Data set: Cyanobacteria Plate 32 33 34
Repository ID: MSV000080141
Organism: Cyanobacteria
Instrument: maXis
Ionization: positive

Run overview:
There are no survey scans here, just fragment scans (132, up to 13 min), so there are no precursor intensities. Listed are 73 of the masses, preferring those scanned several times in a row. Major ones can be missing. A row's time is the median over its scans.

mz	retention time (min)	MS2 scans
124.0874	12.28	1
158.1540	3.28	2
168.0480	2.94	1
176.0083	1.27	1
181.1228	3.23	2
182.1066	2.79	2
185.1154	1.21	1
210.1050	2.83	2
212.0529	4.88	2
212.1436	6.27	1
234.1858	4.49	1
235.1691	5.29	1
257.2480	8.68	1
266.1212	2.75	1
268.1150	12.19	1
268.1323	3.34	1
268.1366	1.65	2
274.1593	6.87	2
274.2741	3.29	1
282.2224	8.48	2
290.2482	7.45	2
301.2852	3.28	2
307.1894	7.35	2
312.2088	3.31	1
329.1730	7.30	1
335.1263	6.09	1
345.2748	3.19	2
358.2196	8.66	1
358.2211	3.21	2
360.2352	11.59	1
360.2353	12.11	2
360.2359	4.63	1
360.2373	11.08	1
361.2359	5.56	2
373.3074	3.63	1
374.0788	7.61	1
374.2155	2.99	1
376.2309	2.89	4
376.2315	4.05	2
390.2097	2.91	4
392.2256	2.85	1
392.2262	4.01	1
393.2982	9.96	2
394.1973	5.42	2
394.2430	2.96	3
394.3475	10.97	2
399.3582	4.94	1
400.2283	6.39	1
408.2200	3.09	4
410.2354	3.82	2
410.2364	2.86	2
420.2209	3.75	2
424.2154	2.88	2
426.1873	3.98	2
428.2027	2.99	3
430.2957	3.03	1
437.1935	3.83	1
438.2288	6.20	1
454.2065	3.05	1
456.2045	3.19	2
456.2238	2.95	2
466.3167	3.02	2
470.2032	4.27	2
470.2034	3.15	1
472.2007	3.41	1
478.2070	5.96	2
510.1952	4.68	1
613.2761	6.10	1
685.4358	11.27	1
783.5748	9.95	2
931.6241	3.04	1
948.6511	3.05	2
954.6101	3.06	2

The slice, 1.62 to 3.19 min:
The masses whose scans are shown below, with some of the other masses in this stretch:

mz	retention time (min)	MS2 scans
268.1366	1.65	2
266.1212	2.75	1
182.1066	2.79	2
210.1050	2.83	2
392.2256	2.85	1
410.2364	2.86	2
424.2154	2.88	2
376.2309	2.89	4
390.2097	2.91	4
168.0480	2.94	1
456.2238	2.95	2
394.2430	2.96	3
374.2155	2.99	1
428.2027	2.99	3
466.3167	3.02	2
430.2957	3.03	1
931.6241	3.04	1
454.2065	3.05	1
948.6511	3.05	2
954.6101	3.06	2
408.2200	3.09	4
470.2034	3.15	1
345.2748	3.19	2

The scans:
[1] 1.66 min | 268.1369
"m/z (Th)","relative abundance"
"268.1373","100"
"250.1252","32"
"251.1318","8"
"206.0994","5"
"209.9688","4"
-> Tentative composition C14H22NO2S+.
Fragment ions:
m/z 206.0994 C12H16NS+ (loss of C2H6O2)
m/z 250.1252 C14H20NOS+ (loss of H2O)
m/z 268.1373 precursor

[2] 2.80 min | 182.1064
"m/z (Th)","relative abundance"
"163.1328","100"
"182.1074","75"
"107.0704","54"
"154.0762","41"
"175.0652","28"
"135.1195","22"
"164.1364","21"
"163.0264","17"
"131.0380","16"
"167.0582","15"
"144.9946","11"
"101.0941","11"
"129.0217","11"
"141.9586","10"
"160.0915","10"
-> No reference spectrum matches. No formula scored well.

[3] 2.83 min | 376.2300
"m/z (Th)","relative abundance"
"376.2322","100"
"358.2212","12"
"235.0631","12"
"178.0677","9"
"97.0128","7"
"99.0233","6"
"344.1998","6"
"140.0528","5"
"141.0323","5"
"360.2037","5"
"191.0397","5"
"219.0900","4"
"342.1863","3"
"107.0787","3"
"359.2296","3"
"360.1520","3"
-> Tentative composition C22H34NO2S+. Another ion of the same compound would help confirm this.

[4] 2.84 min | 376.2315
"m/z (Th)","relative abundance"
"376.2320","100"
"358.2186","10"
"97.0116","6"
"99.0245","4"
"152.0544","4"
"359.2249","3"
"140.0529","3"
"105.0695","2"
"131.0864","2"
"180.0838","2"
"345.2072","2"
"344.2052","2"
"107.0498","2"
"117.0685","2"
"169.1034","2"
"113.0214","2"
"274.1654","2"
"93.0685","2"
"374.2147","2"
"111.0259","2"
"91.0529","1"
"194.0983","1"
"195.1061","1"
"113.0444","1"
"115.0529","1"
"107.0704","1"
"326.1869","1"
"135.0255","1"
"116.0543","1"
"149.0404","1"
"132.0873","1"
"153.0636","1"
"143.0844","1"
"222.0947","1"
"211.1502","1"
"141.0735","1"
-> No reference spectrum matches. No formula scored well. Mass differences fit H2O to 358.2186, CH4O to 344.2052. Low-mass fragments fit 131.0864 C10H11+, 107.0704 C4H11O3+, 107.0498 C7H7O+, 105.0695 C8H9+.

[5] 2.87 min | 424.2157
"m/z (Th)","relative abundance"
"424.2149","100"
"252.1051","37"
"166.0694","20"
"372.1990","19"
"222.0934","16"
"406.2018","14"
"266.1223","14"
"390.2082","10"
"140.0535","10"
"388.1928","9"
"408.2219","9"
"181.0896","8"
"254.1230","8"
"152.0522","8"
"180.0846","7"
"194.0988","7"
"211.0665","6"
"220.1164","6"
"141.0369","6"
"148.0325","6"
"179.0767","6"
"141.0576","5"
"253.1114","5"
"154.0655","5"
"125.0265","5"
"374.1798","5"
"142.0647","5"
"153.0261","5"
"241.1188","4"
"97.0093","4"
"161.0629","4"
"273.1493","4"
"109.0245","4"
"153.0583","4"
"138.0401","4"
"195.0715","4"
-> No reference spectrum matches. Candidate ion formulas, none certain: C22H34NO5S+ 0.83. The first would be C22H33NO5S as [M+H]+. If C22H34NO5S+: assigned product ions: 406.2018 C22H32NO4S+, 388.1928 C22H30NO3S+, 374.1798 C21H28NO3S+, 273.1493 C17H21O3+, 266.1223 C14H20NO2S+, 253.1114 C10H21O5S+, 252.1051 C13H18NO2S+, 222.0934 C12H16NOS+, 194.0988 C11H16NS+, 181.0896 C7H17O3S+, 180.0846 C10H14NS+, 166.0694 C9H12NS+, 161.0629 C7H13O2S+, 154.0655 C11H8N+, 153.0583 C5H13O3S+, 152.0522 C8H10NS+, 142.0647 C10H8N+, 141.0369 C7H9OS+, 140.0535 C7H10NS+, 138.0401 C3H8NO5+, 125.0265 C3H9O3S+. Mass differences fit 2 H2O to 388.1928.

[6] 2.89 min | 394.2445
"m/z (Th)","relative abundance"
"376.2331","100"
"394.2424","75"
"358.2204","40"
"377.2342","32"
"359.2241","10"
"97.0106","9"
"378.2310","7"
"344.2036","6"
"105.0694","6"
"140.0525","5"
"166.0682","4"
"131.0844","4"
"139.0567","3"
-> Tentative composition C22H36NO3S+. A better scan would help confirm this.

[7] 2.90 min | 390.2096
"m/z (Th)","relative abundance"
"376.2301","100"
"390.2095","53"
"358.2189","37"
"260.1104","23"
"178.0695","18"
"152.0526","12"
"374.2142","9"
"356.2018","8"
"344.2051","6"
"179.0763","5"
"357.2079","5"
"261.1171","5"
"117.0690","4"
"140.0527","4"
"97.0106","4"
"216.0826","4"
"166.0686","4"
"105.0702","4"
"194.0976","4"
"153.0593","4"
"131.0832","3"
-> Tentative composition C22H32NO3S+. A better scan would help confirm this.

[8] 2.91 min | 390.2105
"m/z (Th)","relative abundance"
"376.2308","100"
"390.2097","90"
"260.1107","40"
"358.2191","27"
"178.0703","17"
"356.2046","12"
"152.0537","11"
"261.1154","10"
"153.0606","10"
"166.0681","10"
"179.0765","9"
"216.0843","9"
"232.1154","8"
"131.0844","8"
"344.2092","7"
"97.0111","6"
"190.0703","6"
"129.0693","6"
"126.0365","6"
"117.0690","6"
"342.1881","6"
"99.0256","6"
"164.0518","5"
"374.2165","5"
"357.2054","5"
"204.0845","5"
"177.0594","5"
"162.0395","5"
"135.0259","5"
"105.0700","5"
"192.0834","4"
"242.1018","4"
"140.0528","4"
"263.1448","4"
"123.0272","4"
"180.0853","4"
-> Tentative composition C22H32NO3S+. A better scan would help confirm this.

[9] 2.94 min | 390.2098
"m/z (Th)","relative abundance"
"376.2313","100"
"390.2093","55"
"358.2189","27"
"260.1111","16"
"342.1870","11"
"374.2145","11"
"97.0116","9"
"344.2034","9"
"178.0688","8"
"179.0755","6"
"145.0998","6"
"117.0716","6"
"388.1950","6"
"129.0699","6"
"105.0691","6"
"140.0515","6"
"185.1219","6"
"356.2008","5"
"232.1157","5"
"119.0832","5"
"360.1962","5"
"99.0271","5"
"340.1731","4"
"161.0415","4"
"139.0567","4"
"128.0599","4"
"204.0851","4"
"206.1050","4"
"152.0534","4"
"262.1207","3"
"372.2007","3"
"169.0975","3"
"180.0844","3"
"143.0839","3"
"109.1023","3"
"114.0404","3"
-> Tentative composition C22H32NO3S+. A better scan would help confirm this.

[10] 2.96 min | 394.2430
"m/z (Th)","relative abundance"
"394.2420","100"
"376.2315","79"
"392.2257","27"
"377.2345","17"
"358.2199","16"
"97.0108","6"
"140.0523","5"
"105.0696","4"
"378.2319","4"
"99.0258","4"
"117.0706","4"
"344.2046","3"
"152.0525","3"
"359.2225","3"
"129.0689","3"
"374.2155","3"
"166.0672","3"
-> Tentative composition C22H36NO3S+. A better scan would help confirm this.
Fragment ions:
m/z 97.0108 C5H5S+
m/z 99.0258 C5H7S+
m/z 105.0696 C8H9+
m/z 117.0706 C9H9+
m/z 140.0523 C7H10NS+
m/z 344.2046 C21H30NOS+
m/z 358.2199 C22H32NOS+ (loss of 2 H2O)
m/z 376.2315 C22H34NO2S+ (loss of H2O)
m/z 394.2420 precursor

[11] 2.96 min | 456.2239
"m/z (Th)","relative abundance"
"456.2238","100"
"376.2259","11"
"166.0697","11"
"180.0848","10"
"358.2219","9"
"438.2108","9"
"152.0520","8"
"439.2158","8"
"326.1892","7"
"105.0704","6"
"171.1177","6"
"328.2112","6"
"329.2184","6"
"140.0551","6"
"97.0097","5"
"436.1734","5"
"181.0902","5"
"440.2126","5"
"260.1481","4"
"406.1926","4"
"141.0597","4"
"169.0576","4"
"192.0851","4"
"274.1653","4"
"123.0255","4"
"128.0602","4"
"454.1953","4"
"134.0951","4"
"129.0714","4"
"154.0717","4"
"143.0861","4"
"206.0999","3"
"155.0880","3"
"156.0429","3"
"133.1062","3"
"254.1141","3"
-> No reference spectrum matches. No formula scored well. Mass differences fit H2O to 438.2108. Low-mass fragments fit 171.1177 C13H15+, 143.0861 C11H11+, 105.0704 C8H9+.

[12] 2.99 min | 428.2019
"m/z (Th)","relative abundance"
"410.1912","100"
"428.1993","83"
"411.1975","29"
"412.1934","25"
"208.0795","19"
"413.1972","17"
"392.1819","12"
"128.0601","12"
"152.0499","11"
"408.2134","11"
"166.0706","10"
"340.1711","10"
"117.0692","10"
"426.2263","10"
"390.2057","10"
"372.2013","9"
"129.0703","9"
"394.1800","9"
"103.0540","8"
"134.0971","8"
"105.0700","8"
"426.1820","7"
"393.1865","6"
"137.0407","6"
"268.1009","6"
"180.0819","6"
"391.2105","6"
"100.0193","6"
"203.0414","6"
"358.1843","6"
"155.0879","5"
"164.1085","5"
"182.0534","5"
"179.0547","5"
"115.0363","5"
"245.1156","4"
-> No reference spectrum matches. No formula scored well. Mass differences fit H2O to 410.1912, 2 H2O to 392.1819. Low-mass fragments fit 134.0971 C9H12N+, 129.0703 C10H9+, 117.0692 C9H9+, 105.0700 C8H9+, 103.0540 C8H7+.

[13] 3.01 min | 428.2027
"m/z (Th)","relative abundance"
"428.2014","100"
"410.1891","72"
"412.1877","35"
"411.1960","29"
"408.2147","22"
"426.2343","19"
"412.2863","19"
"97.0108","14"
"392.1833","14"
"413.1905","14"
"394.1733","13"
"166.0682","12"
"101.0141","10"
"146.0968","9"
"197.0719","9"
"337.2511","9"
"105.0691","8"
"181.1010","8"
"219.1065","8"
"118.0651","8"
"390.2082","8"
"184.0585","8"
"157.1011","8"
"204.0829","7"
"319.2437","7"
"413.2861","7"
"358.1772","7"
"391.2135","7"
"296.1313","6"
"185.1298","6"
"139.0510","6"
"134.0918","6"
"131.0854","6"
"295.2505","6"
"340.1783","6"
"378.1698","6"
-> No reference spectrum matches. No formula scored well. Low-mass fragments fit 157.1011 C12H13+, 146.0968 C10H12N+, 131.0854 C10H11+, 118.0651 C8H8N+, 105.0691 C8H9+.

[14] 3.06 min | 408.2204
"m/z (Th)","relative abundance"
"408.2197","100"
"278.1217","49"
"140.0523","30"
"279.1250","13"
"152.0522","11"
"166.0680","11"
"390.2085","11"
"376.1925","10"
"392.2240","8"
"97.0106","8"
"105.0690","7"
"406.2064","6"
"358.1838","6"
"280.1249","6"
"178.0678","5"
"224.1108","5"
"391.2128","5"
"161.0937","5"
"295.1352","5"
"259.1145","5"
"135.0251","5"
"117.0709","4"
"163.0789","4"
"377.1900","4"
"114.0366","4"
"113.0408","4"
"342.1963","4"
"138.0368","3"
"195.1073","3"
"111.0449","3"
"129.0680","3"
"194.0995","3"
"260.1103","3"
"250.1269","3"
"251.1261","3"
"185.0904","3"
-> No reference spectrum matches. No formula scored well. Mass differences fit H2O to 390.2085, CH4O to 376.1925. Low-mass fragments fit 117.0709 C9H9+, 111.0449 C6H7O2+.

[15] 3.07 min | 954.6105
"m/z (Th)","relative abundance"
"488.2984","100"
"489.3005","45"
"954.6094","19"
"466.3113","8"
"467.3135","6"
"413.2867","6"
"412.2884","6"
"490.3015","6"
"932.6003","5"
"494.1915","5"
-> The ion is C52H86N2NaO12+. The selected precursor is its M+1 isotope peak.

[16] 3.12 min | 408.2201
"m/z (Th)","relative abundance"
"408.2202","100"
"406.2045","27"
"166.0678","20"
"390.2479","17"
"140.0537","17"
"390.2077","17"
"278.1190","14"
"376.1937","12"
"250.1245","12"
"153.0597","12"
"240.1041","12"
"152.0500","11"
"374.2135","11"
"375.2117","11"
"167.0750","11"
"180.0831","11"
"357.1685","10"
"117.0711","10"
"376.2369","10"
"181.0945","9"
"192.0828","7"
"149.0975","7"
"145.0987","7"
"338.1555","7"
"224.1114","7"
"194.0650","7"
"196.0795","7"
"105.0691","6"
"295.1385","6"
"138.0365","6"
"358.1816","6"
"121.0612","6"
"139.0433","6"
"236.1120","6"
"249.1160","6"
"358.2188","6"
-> Tentative composition C22H34NO4S+. A better scan would help confirm this.
Fragment ions:
m/z 105.0691 C8H9+
m/z 138.0365 C7H8NS+
m/z 139.0433 C4H11O3S+
m/z 140.0537 C7H10NS+
m/z 153.0597 C8H11NS+•
m/z 166.0678 C9H12NS+
m/z 180.0831 C10H14NS+
m/z 192.0828 C11H14NS+
m/z 196.0795 C10H14NOS+
m/z 224.1114 C12H18NOS+
m/z 240.1041 C12H18NO2S+
m/z 249.1160 C11H21O4S+
m/z 250.1245 C14H20NOS+
m/z 278.1190 C15H20NO2S+
m/z 295.1385 C19H21NS+•
m/z 338.1555 C21H24NOS+
m/z 358.1816 C21H28NO2S+
m/z 376.1937 C21H30NO3S+ (loss of CH4O)
m/z 390.2077 C22H32NO3S+ (loss of H2O)
m/z 408.2202 precursor

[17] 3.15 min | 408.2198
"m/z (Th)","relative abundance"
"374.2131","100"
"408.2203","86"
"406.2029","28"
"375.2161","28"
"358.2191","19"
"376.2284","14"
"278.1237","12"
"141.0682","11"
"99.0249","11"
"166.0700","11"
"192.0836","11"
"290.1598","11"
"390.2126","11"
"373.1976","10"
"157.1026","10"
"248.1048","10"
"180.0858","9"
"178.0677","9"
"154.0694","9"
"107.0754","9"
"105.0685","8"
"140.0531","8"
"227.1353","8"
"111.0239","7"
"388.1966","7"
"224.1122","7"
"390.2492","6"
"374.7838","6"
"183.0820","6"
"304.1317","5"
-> Tentative composition C22H34NO4S+. A better scan would help confirm this.

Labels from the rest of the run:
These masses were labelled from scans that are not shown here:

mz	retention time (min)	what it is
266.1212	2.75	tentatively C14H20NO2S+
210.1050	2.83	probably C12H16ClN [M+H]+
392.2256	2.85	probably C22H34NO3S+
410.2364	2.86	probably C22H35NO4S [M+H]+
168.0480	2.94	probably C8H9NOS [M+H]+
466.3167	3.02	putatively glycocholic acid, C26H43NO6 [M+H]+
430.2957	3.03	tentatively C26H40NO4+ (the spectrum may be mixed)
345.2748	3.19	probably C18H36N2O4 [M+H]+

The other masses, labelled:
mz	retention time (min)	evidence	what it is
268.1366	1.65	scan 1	tentatively C14H22NO2S+
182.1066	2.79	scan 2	not assigned
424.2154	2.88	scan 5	not assigned
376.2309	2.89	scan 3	tentatively C22H34NO2S+
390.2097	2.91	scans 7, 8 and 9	tentatively C22H32NO3S+
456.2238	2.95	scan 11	not assigned
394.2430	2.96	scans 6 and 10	tentatively C22H36NO3S+
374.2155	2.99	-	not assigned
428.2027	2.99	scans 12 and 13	not assigned
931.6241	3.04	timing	probably [2M+H]+ of the molecule that gives 466.3167 (putatively glycocholic acid)
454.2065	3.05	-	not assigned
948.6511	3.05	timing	probably [2M+NH4]+ of the molecule that gives 466.3167 (putatively glycocholic acid)
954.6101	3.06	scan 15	perhaps an isotope peak of C52H86N2NaO12+
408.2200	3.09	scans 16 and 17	tentatively C22H34NO4S+
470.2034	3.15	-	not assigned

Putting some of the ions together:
- At 3.02 min, 3 masses probably come from one molecule, putatively glycocholic acid (C26H43NO6): 466.3167 [M+H]+, 931.6241 [2M+H]+ and 948.6511 [2M+NH4]+.